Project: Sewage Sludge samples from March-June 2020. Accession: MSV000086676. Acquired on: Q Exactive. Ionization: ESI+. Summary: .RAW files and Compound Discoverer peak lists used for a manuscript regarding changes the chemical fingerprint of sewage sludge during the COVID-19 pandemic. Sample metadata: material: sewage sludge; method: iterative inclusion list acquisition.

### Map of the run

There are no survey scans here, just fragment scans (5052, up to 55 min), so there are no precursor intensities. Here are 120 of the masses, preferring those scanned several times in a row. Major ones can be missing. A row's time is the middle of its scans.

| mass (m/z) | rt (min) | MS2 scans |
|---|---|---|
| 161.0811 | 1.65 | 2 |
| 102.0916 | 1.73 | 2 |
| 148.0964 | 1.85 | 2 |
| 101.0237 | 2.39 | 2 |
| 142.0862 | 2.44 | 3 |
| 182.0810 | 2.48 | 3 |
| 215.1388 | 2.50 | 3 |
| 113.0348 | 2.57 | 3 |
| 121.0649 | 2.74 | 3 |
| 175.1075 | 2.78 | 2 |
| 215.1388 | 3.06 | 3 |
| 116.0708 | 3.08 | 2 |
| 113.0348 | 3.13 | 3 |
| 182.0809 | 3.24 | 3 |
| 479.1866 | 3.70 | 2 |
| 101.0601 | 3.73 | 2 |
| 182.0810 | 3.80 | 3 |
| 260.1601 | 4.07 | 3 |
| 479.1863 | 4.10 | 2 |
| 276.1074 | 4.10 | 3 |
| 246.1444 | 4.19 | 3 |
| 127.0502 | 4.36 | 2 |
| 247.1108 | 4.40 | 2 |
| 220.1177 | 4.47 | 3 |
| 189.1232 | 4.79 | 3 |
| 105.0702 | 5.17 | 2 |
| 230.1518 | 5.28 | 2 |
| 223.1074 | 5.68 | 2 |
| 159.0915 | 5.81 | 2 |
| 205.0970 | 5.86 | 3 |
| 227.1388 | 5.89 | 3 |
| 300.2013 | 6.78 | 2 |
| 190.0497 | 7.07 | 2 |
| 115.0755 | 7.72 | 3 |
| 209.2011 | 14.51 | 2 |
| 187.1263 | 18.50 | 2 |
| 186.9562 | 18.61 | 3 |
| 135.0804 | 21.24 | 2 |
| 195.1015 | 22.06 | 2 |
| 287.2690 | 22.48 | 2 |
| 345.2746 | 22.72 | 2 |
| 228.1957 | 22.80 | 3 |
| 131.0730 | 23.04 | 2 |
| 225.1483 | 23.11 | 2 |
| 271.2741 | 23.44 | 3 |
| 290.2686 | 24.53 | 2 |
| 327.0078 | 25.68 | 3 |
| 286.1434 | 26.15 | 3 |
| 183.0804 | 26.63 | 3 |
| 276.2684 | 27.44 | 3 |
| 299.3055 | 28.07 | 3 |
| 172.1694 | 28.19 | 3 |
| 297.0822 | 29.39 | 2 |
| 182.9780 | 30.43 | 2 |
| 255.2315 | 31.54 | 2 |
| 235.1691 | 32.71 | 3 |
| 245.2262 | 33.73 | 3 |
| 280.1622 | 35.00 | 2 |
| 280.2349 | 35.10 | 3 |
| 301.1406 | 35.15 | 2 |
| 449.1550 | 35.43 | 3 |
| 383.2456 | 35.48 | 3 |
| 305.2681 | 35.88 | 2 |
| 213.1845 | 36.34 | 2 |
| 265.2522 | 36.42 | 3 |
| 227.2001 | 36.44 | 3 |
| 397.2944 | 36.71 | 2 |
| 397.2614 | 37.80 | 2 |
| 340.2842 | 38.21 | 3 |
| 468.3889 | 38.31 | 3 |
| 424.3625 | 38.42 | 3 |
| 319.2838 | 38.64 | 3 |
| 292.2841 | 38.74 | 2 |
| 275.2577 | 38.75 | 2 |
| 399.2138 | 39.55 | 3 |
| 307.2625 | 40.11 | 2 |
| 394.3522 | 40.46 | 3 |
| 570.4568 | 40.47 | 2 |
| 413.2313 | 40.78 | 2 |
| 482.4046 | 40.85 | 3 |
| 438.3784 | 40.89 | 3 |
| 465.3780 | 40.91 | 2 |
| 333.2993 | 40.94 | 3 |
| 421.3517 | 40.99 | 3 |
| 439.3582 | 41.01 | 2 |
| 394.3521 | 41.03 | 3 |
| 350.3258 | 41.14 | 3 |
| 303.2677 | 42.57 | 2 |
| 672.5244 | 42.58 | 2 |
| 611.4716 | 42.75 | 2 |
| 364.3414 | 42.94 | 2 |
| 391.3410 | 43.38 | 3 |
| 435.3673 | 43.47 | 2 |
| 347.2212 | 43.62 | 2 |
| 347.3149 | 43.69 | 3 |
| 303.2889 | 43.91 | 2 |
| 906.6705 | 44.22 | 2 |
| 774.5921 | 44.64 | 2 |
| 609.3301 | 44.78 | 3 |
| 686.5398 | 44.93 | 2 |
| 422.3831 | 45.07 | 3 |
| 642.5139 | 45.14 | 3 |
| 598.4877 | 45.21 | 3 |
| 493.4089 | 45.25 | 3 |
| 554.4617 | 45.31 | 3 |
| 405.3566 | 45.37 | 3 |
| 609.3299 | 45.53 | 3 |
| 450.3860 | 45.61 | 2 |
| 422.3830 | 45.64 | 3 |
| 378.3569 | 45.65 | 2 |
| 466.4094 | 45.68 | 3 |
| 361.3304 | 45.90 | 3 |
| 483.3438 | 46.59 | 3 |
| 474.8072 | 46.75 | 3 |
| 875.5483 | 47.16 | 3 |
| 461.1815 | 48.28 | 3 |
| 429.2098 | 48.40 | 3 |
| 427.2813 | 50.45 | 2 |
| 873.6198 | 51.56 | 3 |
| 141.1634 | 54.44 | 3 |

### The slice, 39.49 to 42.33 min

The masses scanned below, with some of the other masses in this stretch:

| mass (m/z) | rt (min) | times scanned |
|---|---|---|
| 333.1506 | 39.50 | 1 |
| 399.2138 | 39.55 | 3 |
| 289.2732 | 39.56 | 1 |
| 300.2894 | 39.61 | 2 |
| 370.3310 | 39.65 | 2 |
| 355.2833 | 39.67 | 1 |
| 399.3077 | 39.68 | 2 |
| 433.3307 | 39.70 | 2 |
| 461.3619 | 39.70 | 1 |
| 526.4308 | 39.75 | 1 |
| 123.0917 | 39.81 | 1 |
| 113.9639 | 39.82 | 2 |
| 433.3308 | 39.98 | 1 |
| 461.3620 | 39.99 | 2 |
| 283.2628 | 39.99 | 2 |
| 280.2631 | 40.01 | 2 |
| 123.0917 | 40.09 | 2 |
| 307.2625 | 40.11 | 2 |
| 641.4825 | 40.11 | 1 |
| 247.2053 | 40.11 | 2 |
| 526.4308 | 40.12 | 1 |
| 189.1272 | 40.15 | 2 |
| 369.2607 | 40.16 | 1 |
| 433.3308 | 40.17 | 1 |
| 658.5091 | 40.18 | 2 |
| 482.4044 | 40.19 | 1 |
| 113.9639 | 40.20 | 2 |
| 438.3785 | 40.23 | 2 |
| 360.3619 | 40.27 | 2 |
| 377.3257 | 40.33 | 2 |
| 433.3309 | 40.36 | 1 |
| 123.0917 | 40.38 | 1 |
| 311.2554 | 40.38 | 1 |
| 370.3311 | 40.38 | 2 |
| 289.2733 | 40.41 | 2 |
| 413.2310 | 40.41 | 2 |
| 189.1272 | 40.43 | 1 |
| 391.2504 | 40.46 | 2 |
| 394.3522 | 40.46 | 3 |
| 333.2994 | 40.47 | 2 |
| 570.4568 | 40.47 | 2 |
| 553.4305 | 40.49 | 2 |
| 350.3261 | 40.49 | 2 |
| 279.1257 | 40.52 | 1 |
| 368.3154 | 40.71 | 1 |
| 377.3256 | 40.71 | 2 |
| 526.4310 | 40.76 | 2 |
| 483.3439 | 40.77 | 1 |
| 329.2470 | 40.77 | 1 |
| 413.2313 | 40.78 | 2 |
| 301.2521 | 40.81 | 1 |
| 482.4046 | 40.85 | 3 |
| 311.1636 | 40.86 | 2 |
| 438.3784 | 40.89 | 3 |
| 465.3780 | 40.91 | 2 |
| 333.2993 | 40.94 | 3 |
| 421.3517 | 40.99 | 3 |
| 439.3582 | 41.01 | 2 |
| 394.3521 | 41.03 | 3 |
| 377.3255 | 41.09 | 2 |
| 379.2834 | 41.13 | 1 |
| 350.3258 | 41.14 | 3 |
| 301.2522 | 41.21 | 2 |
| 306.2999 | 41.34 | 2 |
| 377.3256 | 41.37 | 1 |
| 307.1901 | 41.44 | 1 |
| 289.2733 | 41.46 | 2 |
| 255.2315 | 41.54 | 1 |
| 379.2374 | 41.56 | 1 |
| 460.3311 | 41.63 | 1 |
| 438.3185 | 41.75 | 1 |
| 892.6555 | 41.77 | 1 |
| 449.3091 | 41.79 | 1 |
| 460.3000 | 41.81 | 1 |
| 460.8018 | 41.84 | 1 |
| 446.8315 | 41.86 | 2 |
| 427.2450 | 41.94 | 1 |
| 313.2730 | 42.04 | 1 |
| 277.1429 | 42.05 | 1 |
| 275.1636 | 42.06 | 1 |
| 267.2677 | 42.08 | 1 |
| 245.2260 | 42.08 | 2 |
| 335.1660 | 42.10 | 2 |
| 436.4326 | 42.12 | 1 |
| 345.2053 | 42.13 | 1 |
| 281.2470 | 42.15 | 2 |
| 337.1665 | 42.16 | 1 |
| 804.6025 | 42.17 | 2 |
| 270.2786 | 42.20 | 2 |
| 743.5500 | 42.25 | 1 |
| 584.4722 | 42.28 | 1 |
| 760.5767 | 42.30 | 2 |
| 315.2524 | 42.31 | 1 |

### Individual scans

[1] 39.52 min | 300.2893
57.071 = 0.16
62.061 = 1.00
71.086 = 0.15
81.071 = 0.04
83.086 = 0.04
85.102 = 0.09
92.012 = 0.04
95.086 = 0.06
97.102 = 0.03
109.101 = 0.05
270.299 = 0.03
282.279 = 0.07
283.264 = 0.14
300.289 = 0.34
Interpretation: Likely Palmitoylethanolamide, CCCCCCCCCCCCCCCC(=O)NCCO or a close isomer (C18H37NO2, [M+H]+). Confidence 0.87. Class: Organonitrogen compounds.
Fragment ions: 57.071: C4H9+ | 62.061: C2H8NO+ | 71.086: C5H11+ | 81.071: C6H9+ | 85.102: C6H13+ | 95.086: C7H11+ | 109.101: C8H13+ | 283.264: C18H35O2+ (NH3 lost) | 300.289: precursor

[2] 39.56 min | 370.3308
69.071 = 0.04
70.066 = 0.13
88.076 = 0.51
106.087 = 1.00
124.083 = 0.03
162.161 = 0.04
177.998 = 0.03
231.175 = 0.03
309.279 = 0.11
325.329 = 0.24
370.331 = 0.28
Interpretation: Probably FA 18:1 amide of diethanolamine, C22H43NO3, as [M+H]+. Confidence 0.89.
Fragment ions: 69.071: C5H9+ | 70.066: C4H8N+ | 88.076: C4H10NO+ | 106.087: C4H12NO2+ | 309.279: C20H37O2+ (C2H7NO lost) | 370.331: precursor

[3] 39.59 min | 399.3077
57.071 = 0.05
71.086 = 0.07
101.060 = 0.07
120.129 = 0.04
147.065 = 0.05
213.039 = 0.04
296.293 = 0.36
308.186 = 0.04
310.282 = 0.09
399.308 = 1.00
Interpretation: The ion is C21H44NaO5+. Another ion of the same compound would help confirm this.

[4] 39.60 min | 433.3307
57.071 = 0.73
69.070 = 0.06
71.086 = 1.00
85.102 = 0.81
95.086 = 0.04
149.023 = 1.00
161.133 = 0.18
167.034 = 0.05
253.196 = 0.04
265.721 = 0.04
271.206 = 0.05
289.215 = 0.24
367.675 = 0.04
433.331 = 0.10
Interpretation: Likely formula C27H44O4 ([M+H]+, ion C27H45O4+). Confidence 0.90. Class: Benzene and substituted derivatives.
Fragment ions: 57.071: C4H9+ | 69.070: C5H9+ | 71.086: C5H11+ | 85.102: C6H13+ | 149.023: C8H5O3+ | 161.133: C12H17+ | 167.034: C8H7O4+ | 271.206: C19H27O+ | 433.331: precursor
Ranked candidates for C27H44O4 [M+H]+: CC(C)CCCCCCCOC(=O)c1ccccc1C(=O)OCCCCCCC(C)C, p=0.14 | 2-O-decyl 1-O-nonyl benzene-1,2-dicarboxylate, CCCCCCCCCCOC(=O)c1ccccc1C(=O)OCCCCCCCCC, p=0.09 | not listed, p=0.77

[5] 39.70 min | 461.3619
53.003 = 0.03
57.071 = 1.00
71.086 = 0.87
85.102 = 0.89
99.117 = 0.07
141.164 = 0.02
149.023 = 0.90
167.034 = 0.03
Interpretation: Tentatively CC(C)CCCCCCCCOC(=O)c1ccccc1C(=O)OCCCCCCCC(C)C or a related isomer (C29H48O4, [M+H]+). Confidence 0.51.
Fragment ions: 57.071: C4H9+ | 71.086: C5H11+ | 85.102: C6H13+ | 99.117: C7H15+ | 149.023: C8H5O3+
Ranked candidates for C29H48O4 [M+H]+: CC(C)CCCCCCCCOC(=O)c1ccccc1C(=O)OCCCCCCCC(C)C, p=0.16 | 1-O-decyl 2-O-undecyl benzene-1,2-dicarboxylate, CCCCCCCCCCCOC(=O)c1ccccc1C(=O)OCCCCCCCCCC, p=0.08 | CC(C)CCCCCCCCCCOC(=O)c1ccccc1C(=O)OCCCCCC(C)C, p=0.05 | 1-O-decyl 2-O-(9-methyldecyl) benzene-1,2-dicarboxylate, CCCCCCCCCCOC(=O)c1ccccc1C(=O)OCCCCCCCCC(C)C, p=0.04 | 2-O-(8-methylnonyl) 1-O-undecyl benzene-1,2-dicarboxylate, CCCCCCCCCCCOC(=O)c1ccccc1C(=O)OCCCCCCCC(C)C, p=0.03 | not listed, p=0.64

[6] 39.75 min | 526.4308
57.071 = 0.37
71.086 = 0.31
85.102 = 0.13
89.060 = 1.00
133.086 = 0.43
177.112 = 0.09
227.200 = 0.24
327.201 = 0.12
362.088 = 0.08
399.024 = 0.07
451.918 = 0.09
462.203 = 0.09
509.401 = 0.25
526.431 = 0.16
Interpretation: Tentatively CCCCCCCCCCCCCOCCOCCOCCOCCOCCOCCOCCO or a related isomer (C27H56O8, [M+NH4]+). Confidence 0.68. Class: Organooxygen compounds.
Fragment ions: 57.071: C4H9+ | 71.086: C5H11+ | 85.102: C6H13+ | 227.200: C14H27O2+ | 526.431: precursor

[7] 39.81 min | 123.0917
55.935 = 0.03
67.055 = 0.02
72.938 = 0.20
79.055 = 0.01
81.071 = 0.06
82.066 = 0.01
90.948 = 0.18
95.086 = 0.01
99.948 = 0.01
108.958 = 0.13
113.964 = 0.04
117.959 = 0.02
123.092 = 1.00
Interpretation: Reads as inorganic or metal-containing ion. This scan alone may not settle the call. Confidence 0.78.

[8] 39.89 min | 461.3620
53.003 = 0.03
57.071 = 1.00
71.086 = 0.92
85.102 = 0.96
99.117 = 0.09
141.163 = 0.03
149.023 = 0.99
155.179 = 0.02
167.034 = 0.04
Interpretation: Tentatively CC(C)CCCCCCCCOC(=O)c1ccccc1C(=O)OCCCCCCCC(C)C or a related isomer (C29H48O4, [M+H]+). Confidence 0.51. Class: Benzene and substituted derivatives.
Fragment ions: 57.071: C4H9+ | 71.086: C5H11+ | 85.102: C6H13+ | 99.117: C7H15+ | 149.023: C8H5O3+
Ranked candidates for C29H48O4 [M+H]+: CC(C)CCCCCCCCOC(=O)c1ccccc1C(=O)OCCCCCCCC(C)C, p=0.16 | 1-O-decyl 2-O-undecyl benzene-1,2-dicarboxylate, CCCCCCCCCCCOC(=O)c1ccccc1C(=O)OCCCCCCCCCC, p=0.08 | CC(C)CCCCCCCCCCOC(=O)c1ccccc1C(=O)OCCCCCC(C)C, p=0.05 | 1-O-decyl 2-O-(9-methyldecyl) benzene-1,2-dicarboxylate, CCCCCCCCCCOC(=O)c1ccccc1C(=O)OCCCCCCCCC(C)C, p=0.04 | 2-O-(8-methylnonyl) 1-O-undecyl benzene-1,2-dicarboxylate, CCCCCCCCCCCOC(=O)c1ccccc1C(=O)OCCCCCCCC(C)C, p=0.03 | not listed, p=0.64

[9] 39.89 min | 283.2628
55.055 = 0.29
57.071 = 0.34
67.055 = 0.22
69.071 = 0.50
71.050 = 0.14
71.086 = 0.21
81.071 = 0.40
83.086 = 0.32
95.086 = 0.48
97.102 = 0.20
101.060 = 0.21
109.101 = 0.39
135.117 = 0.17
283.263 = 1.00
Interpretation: Likely formula C18H34O2 ([M+H]+, ion C18H35O2+). Confidence 0.81.
Fragment ions: 55.055: C4H7+ | 57.071: C4H9+ | 67.055: C5H7+ | 69.071: C5H9+ | 71.050: C4H7O+ | 71.086: C5H11+ | 81.071: C6H9+ | 83.086: C6H11+ | 95.086: C7H11+ | 97.102: C7H13+ | 101.060: C5H9O2+ | 109.101: C8H13+ | 135.117: C10H15+ | 283.263: precursor

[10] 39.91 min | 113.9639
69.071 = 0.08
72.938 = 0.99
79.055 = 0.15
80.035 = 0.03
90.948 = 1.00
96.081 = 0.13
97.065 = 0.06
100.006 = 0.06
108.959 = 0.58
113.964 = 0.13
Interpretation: Likely iron adduct ion: FeC2H4NO+. Confidence 0.97.

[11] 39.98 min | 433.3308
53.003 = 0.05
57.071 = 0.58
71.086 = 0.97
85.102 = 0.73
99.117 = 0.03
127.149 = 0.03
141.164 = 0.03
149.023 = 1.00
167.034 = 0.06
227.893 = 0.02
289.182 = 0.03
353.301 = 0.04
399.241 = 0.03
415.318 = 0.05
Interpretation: Likely formula C27H44O4 ([M+H]+, ion C27H45O4+). Confidence 0.92. Class: Benzene and substituted derivatives.
Fragment ions: 53.003: C3HO+ | 57.071: C4H9+ | 71.086: C5H11+ | 85.102: C6H13+ | 149.023: C8H5O3+ | 167.034: C8H7O4+
Ranked candidates for C27H44O4 [M+H]+: CC(C)CCCCCCCOC(=O)c1ccccc1C(=O)OCCCCCCC(C)C, p=0.14 | 2-O-decyl 1-O-nonyl benzene-1,2-dicarboxylate, CCCCCCCCCCOC(=O)c1ccccc1C(=O)OCCCCCCCCC, p=0.09 | not listed, p=0.77

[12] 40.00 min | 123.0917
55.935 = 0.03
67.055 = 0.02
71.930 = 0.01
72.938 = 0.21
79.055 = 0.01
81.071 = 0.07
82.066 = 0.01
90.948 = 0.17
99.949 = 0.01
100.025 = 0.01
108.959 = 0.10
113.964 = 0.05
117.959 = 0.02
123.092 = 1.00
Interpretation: Reads as inorganic or metal-containing ion. This scan alone may not settle the call. Confidence 0.78.

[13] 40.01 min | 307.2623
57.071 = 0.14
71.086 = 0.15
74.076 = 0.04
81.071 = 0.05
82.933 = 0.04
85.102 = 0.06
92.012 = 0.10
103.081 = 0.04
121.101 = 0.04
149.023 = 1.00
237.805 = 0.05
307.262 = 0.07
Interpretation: Fragments with one fitting formula: 85.102 C6H13+.

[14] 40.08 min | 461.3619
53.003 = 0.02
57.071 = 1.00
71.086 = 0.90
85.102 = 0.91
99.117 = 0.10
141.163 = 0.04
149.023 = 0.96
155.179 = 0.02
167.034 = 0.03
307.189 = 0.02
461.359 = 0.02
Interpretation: Tentatively CC(C)CCCCCCCCOC(=O)c1ccccc1C(=O)OCCCCCCCC(C)C or a related isomer (C29H48O4, [M+H]+). Confidence 0.51. Class: Benzene and substituted derivatives.
Fragment ions: 57.071: C4H9+ | 71.086: C5H11+ | 85.102: C6H13+ | 99.117: C7H15+ | 141.163: C10H21+ | 149.023: C8H5O3+ | 461.359: precursor
Ranked candidates for C29H48O4 [M+H]+: CC(C)CCCCCCCCOC(=O)c1ccccc1C(=O)OCCCCCCCC(C)C, p=0.16 | 1-O-decyl 2-O-undecyl benzene-1,2-dicarboxylate, CCCCCCCCCCCOC(=O)c1ccccc1C(=O)OCCCCCCCCCC, p=0.08 | CC(C)CCCCCCCCCCOC(=O)c1ccccc1C(=O)OCCCCCC(C)C, p=0.05 | 1-O-decyl 2-O-(9-methyldecyl) benzene-1,2-dicarboxylate, CCCCCCCCCCOC(=O)c1ccccc1C(=O)OCCCCCCCCC(C)C, p=0.04 | 2-O-(8-methylnonyl) 1-O-undecyl benzene-1,2-dicarboxylate, CCCCCCCCCCCOC(=O)c1ccccc1C(=O)OCCCCCCCC(C)C, p=0.03 | not listed, p=0.64

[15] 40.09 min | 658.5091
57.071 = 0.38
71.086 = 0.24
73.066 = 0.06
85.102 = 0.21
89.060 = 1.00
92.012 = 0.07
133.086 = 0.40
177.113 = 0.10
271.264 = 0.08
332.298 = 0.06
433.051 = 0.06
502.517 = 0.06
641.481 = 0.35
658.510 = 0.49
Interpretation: Likely formula C33H68O11 ([M+NH4]+, ion C33H72NO11+). Confidence 0.92. Class: Organooxygen compounds. This scan alone may not settle the call.
Fragment ions: 57.071: C4H9+ | 71.086: C5H11+ | 73.066: C4H9O+ | 85.102: C6H13+ | 89.060: C4H9O2+ | 133.086: C6H13O3+ | 177.113: C8H17O4+ | 271.264: C17H35O2+ | 658.510: precursor
Ranked candidates for C33H68O11 [M+NH4]+: C13-Alcohol-10-ethoxylate, CCCCCCCCCCCCCOCCOCCOCCOCCOCCOCCOCCOCCOCCOCCO, p=0.47 | CC(C)CCCCCCCCCCOCCOCCOCCOCCOCCOCCOCCOCCOCCOCCO, p=0.05 | not listed, p=0.48

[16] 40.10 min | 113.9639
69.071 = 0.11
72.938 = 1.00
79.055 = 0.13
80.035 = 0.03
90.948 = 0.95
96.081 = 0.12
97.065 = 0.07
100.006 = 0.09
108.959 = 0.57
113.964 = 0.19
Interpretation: Likely iron adduct ion: FeC2H4NO+. Confidence 0.97.

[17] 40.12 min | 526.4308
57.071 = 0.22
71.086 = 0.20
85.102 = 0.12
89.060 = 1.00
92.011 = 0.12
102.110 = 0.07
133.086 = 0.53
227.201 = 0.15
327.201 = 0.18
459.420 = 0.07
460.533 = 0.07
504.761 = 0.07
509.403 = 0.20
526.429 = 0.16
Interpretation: Tentatively CCCCCCCCCCCCCOCCOCCOCCOCCOCCOCCOCCO or a related isomer (C27H56O8, [M+NH4]+). Confidence 0.66.
Fragment ions: 57.071: C4H9+ | 71.086: C5H11+ | 85.102: C6H13+ | 227.201: C14H27O2+ | 526.429: precursor

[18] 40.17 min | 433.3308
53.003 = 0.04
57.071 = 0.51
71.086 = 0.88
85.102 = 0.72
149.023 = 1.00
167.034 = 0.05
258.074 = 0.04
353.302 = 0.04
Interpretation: Likely formula C27H44O4 ([M+H]+, ion C27H45O4+). Confidence 0.92. Class: Benzene and substituted derivatives.
Fragment ions: 57.071: C4H9+ | 71.086: C5H11+ | 85.102: C6H13+ | 149.023: C8H5O3+ | 167.034: C8H7O4+
Ranked candidates for C27H44O4 [M+H]+: CC(C)CCCCCCCOC(=O)c1ccccc1C(=O)OCCCCCCC(C)C, p=0.14 | 2-O-decyl 1-O-nonyl benzene-1,2-dicarboxylate, CCCCCCCCCCOC(=O)c1ccccc1C(=O)OCCCCCCCCC, p=0.09 | not listed, p=0.77

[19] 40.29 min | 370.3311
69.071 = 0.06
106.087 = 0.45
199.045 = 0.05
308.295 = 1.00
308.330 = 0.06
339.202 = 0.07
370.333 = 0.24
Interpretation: The ion is C22H44NO3+.

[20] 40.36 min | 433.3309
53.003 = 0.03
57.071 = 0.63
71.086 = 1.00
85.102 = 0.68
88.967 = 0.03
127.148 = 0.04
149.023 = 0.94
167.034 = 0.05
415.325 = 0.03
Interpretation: Likely formula C27H44O4 ([M+H]+, ion C27H45O4+). Confidence 0.92. Class: Benzene and substituted derivatives.
Fragment ions: 57.071: C4H9+ | 71.086: C5H11+ | 85.102: C6H13+ | 149.023: C8H5O3+ | 167.034: C8H7O4+
Ranked candidates for C27H44O4 [M+H]+: CC(C)CCCCCCCOC(=O)c1ccccc1C(=O)OCCCCCCC(C)C, p=0.14 | 2-O-decyl 1-O-nonyl benzene-1,2-dicarboxylate, CCCCCCCCCCOC(=O)c1ccccc1C(=O)OCCCCCCCCC, p=0.09 | not listed, p=0.77

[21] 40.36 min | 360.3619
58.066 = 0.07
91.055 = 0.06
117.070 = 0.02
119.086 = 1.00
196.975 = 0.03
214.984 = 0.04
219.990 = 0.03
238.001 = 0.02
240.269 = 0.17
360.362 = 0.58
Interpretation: Tentatively (4-ethylphenyl)methyl-dimethyl-tetradecylazanium, CCCCCCCCCCCCCC[N+](C)(C)Cc1ccc(CC)cc1 or a related isomer (C25H46N, [M]+). Confidence 0.61. Class: Benzene and substituted derivatives.
Fragment ions: 58.066: C3H8N+ | 91.055: C7H7+ | 119.086: C9H11+ | 240.269: C16H34N+ | 360.362: precursor

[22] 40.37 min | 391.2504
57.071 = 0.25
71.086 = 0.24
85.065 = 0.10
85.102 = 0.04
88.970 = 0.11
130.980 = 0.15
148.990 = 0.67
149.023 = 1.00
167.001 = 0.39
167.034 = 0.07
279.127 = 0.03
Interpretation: Ion formula probably C20H39O5S+. Another ion of the same compound would help confirm this. Confidence 0.63.
Fragment ions: 57.071: C4H9+ | 71.086: C5H11+ | 85.065: C5H9O+ | 88.970: C2HO2S+ | 130.980: C4H3O3S+ | 148.990: C4H5O4S+ | 167.001: C4H7O5S+

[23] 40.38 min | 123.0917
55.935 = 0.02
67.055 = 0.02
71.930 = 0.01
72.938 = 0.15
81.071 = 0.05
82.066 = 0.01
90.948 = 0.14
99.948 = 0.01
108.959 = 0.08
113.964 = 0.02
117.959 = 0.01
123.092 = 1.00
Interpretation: Ion formula probably C7H11N2+. This spectrum alone may not be enough to confirm it.

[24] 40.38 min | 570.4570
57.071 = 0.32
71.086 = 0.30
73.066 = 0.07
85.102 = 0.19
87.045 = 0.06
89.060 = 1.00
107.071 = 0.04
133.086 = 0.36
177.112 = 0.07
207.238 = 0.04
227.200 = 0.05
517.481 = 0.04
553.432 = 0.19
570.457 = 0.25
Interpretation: Tentatively CCCCCCCCCCCCCOCCOCCOCCOCCOCCOCCOCCOCCO or a related isomer (C29H60O9, [M+NH4]+). Confidence 0.52. Class: Organooxygen compounds.
Fragment ions: 57.071: C4H9+ | 71.086: C5H11+ | 73.066: C4H9O+ | 85.102: C6H13+ | 87.045: C4H7O2+ | 89.060: C4H9O2+ | 107.071: C4H11O3+ | 133.086: C6H13O3+ | 177.112: C8H17O4+ | 227.200: C14H27O2+ | 553.432: C29H61O9+ (NH3 lost) | 570.457: precursor
Ranked candidates for C29H60O9 [M+NH4]+: CCCCCCCCCCCCCOCCOCCOCCOCCOCCOCCOCCOCCO, p=0.41 | CC(C)CCCCCCCCCCOCCOCCOCCOCCOCCOCCOCCOCCO, p=0.10 | not listed, p=0.49

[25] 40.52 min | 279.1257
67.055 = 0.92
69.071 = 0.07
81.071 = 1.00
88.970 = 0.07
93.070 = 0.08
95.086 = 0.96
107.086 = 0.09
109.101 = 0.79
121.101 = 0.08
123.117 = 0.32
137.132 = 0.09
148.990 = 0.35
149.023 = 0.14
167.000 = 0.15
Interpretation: Fragments with one fitting formula: 123.117 C9H15+, 121.101 C9H13+, 109.101 C8H13+, 107.086 C8H11+, 95.086 C7H11+, 93.070 C7H9+, 81.071 C6H9+, 69.071 C5H9+.

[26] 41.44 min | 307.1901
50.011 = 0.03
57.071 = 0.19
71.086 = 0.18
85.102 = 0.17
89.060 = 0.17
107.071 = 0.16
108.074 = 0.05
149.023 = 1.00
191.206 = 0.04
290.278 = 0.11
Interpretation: Tentatively 2-O-(3-methylbutyl) 1-O-pentyl benzene-1,2-dicarboxylate, CCCCCOC(=O)c1ccccc1C(=O)OCCC(C)C or a related isomer (C18H26O4, [M+H]+). Confidence 0.51.
Fragment ions: 57.071: C4H9+ | 71.086: C5H11+ | 85.102: C6H13+ | 107.071: C4H11O3+ | 149.023: C8H5O3+

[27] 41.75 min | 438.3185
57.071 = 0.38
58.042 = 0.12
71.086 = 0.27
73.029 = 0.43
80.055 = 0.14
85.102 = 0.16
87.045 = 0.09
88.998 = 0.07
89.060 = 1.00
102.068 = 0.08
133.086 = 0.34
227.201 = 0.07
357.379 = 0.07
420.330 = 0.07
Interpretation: Fragments with one fitting formula: 133.086 C6H13O3+, 89.060 C4H9O2+, 87.045 C4H7O2+, 85.102 C6H13+, 71.086 C5H11+. Commonly read as 133.086 (polyethylene glycol unit), 89.060 (polyethylene glycol unit), though other structures fit.

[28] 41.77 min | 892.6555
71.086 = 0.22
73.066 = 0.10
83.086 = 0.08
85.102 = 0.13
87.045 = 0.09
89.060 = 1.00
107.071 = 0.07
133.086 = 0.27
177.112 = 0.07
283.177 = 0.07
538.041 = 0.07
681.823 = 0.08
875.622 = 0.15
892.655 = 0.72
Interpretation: Likely formula C44H90O16 ([M+NH4]+, ion C44H94NO16+). Confidence 0.88. Class: Organooxygen compounds.
Fragment ions: 71.086: C5H11+ | 73.066: C4H9O+ | 83.086: C6H11+ | 85.102: C6H13+ | 87.045: C4H7O2+ | 89.060: C4H9O2+ | 107.071: C4H11O3+ | 133.086: C6H13O3+ | 177.112: C8H17O4+ | 892.655: precursor

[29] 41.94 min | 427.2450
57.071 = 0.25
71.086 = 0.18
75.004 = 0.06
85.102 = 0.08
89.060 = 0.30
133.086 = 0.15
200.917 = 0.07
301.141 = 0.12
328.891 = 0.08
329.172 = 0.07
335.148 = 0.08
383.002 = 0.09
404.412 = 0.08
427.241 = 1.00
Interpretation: Fragments with one fitting formula: 89.060 C4H9O2+, 85.102 C6H13+. Commonly read as 89.060 (polyethylene glycol unit), though other structures fit.

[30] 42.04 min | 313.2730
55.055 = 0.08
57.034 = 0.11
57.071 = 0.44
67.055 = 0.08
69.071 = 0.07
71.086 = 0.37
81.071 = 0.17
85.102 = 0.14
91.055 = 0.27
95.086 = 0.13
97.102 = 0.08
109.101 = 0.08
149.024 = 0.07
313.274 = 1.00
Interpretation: Probably MG 16:0, C19H38O4, as [M+H-H2O]+. Confidence 0.80.
Fragment ions: 55.055: C4H7+ | 57.034: C3H5O+ | 57.071: C4H9+ | 67.055: C5H7+ | 69.071: C5H9+ | 71.086: C5H11+ | 81.071: C6H9+ | 85.102: C6H13+ | 91.055: C7H7+ | 95.086: C7H11+ | 97.102: C7H13+ | 109.101: C8H13+ | 313.274: precursor

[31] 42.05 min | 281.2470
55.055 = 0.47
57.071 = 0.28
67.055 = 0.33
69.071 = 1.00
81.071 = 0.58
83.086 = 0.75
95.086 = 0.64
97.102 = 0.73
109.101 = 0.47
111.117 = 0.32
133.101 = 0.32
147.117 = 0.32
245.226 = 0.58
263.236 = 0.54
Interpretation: The ion is C18H33O2+. Confidence 1.00. Class: Fatty Acyls.
Fragment ions: 55.055: C4H7+ | 57.071: C4H9+ | 67.055: C5H7+ | 69.071: C5H9+ | 81.071: C6H9+ | 83.086: C6H11+ | 95.086: C7H11+ | 97.102: C7H13+ | 109.101: C8H13+ | 111.117: C8H15+ | 133.101: C10H13+ | 147.117: C11H15+

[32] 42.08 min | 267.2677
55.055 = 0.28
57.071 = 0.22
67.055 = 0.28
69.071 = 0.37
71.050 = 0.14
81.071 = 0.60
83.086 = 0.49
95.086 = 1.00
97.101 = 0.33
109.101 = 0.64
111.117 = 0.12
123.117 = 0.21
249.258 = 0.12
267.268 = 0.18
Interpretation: The ion is C18H35O+. Confidence 1.00.
Fragment ions: 55.055: C4H7+ | 57.071: C4H9+ | 67.055: C5H7+ | 69.071: C5H9+ | 71.050: C4H7O+ | 81.071: C6H9+ | 83.086: C6H11+ | 95.086: C7H11+ | 97.101: C7H13+ | 109.101: C8H13+ | 111.117: C8H15+ | 123.117: C9H15+ | 249.258: C18H33+ (H2O lost) | 267.268: precursor

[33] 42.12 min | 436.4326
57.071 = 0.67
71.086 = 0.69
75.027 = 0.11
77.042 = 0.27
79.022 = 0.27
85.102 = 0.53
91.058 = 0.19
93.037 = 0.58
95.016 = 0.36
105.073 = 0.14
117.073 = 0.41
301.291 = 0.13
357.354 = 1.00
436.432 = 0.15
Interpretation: Fragments with one fitting formula: 85.102 C6H13+.

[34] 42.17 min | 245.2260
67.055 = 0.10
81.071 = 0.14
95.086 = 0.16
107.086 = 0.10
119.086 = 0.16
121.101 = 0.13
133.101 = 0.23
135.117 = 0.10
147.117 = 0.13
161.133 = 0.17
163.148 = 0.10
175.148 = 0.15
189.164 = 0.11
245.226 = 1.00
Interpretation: The ion is C18H29+. Confidence 1.00.
Fragment ions: 67.055: C5H7+ | 81.071: C6H9+ | 95.086: C7H11+ | 107.086: C8H11+ | 119.086: C9H11+ | 121.101: C9H13+ | 133.101: C10H13+ | 135.117: C10H15+ | 147.117: C11H15+ (C7H14 lost) | 161.133: C12H17+ (C6H12 lost) | 163.148: C12H19+ (C6H10 lost) | 175.148: C13H19+ (C5H10 lost) | 189.164: C14H21+ (C4H8 lost) | 245.226: precursor
Ranked candidates for C18H30O [M+H-H2O]+: octadeca-7,9,12,15-tetraen-6-ol, CCC=CCC=CCC=CC=CC(O)CCCCC, p=0.26 | octadeca-3,6,10,12-tetraen-9-ol, CCC=CCC=CCC(O)C=CC=CCCCCC, p=0.06 | octadeca-4,6,9,12-tetraen-3-ol, CCCCCC=CCC=CCC=CC=CC(O)CC, p=0.04 | not listed, p=0.64

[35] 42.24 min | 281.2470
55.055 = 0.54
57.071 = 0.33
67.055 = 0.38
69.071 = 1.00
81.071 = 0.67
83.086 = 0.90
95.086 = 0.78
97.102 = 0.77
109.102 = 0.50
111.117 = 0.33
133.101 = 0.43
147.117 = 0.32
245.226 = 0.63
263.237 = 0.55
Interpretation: The ion is C18H33O2+. Confidence 1.00. Class: Fatty Acyls.
Fragment ions: 55.055: C4H7+ | 57.071: C4H9+ | 67.055: C5H7+ | 69.071: C5H9+ | 81.071: C6H9+ | 83.086: C6H11+ | 95.086: C7H11+ | 97.102: C7H13+ | 109.102: C8H13+ | 111.117: C8H15+ | 133.101: C10H13+ | 147.117: C11H15+ | 263.237: C18H31O+ (H2O lost)

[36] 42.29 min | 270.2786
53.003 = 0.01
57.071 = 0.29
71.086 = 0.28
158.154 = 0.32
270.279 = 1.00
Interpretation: Likely formula C17H35NO ([M+H]+, ion C17H36NO+). Confidence 0.97.
Fragment ions: 57.071: C4H9+ | 71.086: C5H11+ | 158.154: C9H20NO+ | 270.279: precursor
Ranked candidates for C17H35NO [M+H]+: N,N-bis(2-ethylhexyl)formamide, CCCCC(CC)CN(C=O)CC(CC)CCCC, p=0.24 | N,N-dioctylformamide, CCCCCCCCN(C=O)CCCCCCCC, p=0.06 | N-octylnonanamide, CCCCCCCCNC(=O)CCCCCCCC, p=0.04 | not listed, p=0.66

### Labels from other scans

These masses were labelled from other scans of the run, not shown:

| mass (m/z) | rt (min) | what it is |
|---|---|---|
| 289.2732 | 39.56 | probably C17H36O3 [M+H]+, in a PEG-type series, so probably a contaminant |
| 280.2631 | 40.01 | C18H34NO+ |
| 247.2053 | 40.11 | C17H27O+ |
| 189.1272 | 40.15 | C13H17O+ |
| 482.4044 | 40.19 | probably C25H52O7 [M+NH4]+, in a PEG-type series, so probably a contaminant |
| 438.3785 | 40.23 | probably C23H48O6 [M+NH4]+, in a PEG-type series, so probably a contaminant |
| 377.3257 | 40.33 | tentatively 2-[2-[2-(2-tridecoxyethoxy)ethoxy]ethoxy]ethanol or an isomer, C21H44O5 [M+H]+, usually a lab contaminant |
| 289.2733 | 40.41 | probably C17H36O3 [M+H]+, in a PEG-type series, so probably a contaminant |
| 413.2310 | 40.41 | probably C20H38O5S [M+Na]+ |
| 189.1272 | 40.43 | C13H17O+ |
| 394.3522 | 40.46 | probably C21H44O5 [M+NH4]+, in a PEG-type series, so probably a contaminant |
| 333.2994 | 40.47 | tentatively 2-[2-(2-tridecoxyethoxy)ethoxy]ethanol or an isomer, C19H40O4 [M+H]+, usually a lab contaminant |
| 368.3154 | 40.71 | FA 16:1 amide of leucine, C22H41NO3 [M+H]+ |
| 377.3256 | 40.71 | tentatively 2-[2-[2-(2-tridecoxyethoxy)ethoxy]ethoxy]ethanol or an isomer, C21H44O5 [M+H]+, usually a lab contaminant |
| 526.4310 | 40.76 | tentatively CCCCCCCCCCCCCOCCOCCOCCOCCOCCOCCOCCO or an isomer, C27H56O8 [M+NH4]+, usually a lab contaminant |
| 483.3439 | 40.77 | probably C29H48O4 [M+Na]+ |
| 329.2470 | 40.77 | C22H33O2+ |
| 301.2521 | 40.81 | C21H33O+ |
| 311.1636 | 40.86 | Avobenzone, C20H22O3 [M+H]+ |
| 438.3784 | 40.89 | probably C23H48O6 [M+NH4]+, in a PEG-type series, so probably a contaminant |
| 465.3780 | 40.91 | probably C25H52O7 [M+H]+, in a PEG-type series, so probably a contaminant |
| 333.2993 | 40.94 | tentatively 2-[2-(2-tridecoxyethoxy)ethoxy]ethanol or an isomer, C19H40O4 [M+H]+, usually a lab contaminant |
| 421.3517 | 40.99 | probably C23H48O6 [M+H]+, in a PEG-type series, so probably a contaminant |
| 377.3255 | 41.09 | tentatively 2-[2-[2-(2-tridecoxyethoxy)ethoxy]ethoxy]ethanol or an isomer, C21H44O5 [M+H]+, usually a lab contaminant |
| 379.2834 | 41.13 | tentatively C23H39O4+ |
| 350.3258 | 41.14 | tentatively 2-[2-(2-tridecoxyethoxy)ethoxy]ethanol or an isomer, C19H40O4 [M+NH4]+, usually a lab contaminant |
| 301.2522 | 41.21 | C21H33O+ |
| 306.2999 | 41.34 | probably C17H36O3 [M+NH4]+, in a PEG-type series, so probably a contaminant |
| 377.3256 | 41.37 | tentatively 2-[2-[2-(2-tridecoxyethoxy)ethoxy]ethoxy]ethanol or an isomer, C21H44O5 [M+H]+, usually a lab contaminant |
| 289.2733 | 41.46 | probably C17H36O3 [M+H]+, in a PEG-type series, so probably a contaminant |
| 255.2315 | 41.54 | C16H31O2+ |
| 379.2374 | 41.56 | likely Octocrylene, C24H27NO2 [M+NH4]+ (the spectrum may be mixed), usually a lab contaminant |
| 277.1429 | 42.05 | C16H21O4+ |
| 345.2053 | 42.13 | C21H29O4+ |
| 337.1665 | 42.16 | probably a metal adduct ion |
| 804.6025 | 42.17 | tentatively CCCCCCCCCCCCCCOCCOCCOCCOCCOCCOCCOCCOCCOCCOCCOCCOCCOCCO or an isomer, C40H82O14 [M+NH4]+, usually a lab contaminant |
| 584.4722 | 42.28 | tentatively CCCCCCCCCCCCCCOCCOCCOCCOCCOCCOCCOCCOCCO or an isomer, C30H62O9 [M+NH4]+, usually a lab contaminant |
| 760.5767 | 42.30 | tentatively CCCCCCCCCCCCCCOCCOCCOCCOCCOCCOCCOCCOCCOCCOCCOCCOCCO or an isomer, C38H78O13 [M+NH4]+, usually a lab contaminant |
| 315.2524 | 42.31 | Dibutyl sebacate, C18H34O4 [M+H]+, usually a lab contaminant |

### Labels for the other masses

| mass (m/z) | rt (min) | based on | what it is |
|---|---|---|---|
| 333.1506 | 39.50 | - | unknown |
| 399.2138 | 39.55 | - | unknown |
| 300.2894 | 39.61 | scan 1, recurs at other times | likely Palmitoylethanolamide or an isomer, C18H37NO2 [M+H]+ (perhaps background, or a peak's tail) |
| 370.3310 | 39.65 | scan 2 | likely FA 18:1 amide of diethanolamine, C22H43NO3 [M+H]+, usually a lab contaminant |
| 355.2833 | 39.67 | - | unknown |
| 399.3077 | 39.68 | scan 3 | probably C21H44NaO5+ |
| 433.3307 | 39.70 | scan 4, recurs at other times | probably C27H44O4 [M+H]+ (perhaps background, or a peak's tail) |
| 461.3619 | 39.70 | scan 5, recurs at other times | tentatively CC(C)CCCCCCCCOC(=O)c1ccccc1C(=O)OCCCCCCCC(C)C or an isomer, C29H48O4 [M+H]+, usually a lab contaminant (perhaps background, or a peak's tail) |
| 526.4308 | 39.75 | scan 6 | tentatively CCCCCCCCCCCCCOCCOCCOCCOCCOCCOCCOCCO or an isomer, C27H56O8 [M+NH4]+, usually a lab contaminant |
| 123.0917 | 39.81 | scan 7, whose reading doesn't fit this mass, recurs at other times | unknown (perhaps background, or a peak's tail) |
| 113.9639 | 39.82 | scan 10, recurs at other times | probably an iron adduct ion (perhaps background, or a peak's tail) |
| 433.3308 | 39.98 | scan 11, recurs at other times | probably C27H44O4 [M+H]+ (perhaps background, or a peak's tail) |
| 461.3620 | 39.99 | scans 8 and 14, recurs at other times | tentatively CC(C)CCCCCCCCOC(=O)c1ccccc1C(=O)OCCCCCCCC(C)C or an isomer, C29H48O4 [M+H]+, usually a lab contaminant (perhaps background, or a peak's tail) |
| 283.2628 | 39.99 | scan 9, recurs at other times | probably C18H34O2 [M+H]+ (perhaps background, or a peak's tail) |
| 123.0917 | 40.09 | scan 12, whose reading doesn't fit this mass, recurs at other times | unknown (perhaps background, or a peak's tail) |
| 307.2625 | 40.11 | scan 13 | unknown |
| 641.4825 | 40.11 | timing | probably [M+H]+ of the molecule that gives 658.5091 (C33H68O11) |
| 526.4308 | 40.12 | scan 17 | tentatively CCCCCCCCCCCCCOCCOCCOCCOCCOCCOCCOCCO or an isomer, C27H56O8 [M+NH4]+, usually a lab contaminant |
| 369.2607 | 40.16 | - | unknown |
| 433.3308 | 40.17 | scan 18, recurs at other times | probably C27H44O4 [M+H]+ (perhaps background, or a peak's tail) |
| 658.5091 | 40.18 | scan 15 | probably C33H68O11 [M+NH4]+ |
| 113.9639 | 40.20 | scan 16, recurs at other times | probably an iron adduct ion (perhaps background, or a peak's tail) |
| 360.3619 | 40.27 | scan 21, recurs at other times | tentatively (4-ethylphenyl)methyl-dimethyl-tetradecylazanium or an isomer, C25H46N [M]+, usually a lab contaminant (perhaps background, or a peak's tail) |
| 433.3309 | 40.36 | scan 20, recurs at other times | probably C27H44O4 [M+H]+ (perhaps background, or a peak's tail) |
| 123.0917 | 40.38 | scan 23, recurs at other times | tentatively C7H11N2+ (perhaps background, or a peak's tail) |
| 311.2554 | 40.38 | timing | probably [M+Na]+ of the molecule that gives 289.2733 (C17H36O3), in a PEG-type series, so probably a contaminant |
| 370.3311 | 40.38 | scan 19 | probably C22H44NO3+ |
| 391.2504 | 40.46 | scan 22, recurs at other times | tentatively C20H39O5S+ (perhaps background, or a peak's tail) |
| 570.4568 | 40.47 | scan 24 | tentatively CCCCCCCCCCCCCOCCOCCOCCOCCOCCOCCOCCOCCO or an isomer, C29H60O9 [M+NH4]+, usually a lab contaminant |
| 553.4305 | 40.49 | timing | probably [M+H]+ of the molecule that gives 570.4568 (tentatively CCCCCCCCCCCCCOCCOCCOCCOCCOCCOCCOCCOCCO or an isomer), usually a lab contaminant |
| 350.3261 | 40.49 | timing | probably [M+NH4]+ of the molecule that gives 333.2994 (tentatively 2-[2-(2-tridecoxyethoxy)ethoxy]ethanol or an isomer), usually a lab contaminant |
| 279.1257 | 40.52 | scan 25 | unknown |
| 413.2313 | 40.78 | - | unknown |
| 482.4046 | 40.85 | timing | probably [M+NH4]+ of the molecule that gives 465.3780 (C25H52O7), in a PEG-type series, so probably a contaminant |
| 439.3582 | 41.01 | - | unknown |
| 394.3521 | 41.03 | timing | probably [M+NH4]+ of the molecule that gives 377.3255 (C21H44O5), usually a lab contaminant |
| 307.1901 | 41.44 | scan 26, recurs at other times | tentatively 2-O-(3-methylbutyl) 1-O-pentyl benzene-1,2-dicarboxylate or an isomer, C18H26O4 [M+H]+, usually a lab contaminant (perhaps background, or a peak's tail) |
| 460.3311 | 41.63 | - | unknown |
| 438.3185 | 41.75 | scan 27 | unknown |
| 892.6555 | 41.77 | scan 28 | probably C44H90O16 [M+NH4]+ |
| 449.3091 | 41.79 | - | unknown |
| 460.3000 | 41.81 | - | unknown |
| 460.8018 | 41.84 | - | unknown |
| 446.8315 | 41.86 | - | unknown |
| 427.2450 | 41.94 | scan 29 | unknown |
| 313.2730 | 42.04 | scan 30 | likely MG 16:0, C19H38O4 [M+H-H2O]+ |
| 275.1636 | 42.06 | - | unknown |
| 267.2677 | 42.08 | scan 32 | C18H35O+ |
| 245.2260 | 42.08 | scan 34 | C18H29+ |
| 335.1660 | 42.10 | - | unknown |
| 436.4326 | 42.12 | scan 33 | unknown |
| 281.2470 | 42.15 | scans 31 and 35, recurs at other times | C18H33O2+ (perhaps background, or a peak's tail) |
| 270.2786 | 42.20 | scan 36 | probably C17H35NO [M+H]+ |
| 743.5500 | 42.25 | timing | probably [M+H]+ of the molecule that gives 760.5767 (C38H78O13), usually a lab contaminant |

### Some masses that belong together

- At 40.18 min, 2 masses probably come from one molecule, C33H68O11: 658.5091 [M+NH4]+ and 641.4825 [M+H]+.
- At 40.41 min, 2 masses probably come from one molecule, C17H36O3, in a PEG-type series, so probably a contaminant: 289.2733 [M+H]+ and 311.2554 [M+Na]+.
- At 40.47 min, 2 masses probably come from one molecule, tentatively 2-[2-(2-tridecoxyethoxy)ethoxy]ethanol or an isomer (C19H40O4), usually a lab contaminant: 333.2994 [M+H]+ and 350.3261 [M+NH4]+.
- At 40.47 min, 2 masses probably come from one molecule, tentatively CCCCCCCCCCCCCOCCOCCOCCOCCOCCOCCOCCOCCO or an isomer (C29H60O9), usually a lab contaminant: 570.4568 [M+NH4]+ and 553.4305 [M+H]+.
- At 40.91 min, 2 masses probably come from one molecule, C25H52O7, in a PEG-type series, so probably a contaminant: 465.3780 [M+H]+ and 482.4046 [M+NH4]+.
- At 41.09 min, 2 masses probably come from one molecule, tentatively 2-[2-[2-(2-tridecoxyethoxy)ethoxy]ethoxy]ethanol or an isomer (C21H44O5), usually a lab contaminant: 377.3255 [M+H]+ and 394.3521 [M+NH4]+.
- At 42.30 min, 2 masses probably come from one molecule, tentatively CCCCCCCCCCCCCCOCCOCCOCCOCCOCCOCCOCCOCCOCCOCCOCCOCCO or an isomer (C38H78O13), usually a lab contaminant: 760.5767 [M+NH4]+ and 743.5500 [M+H]+.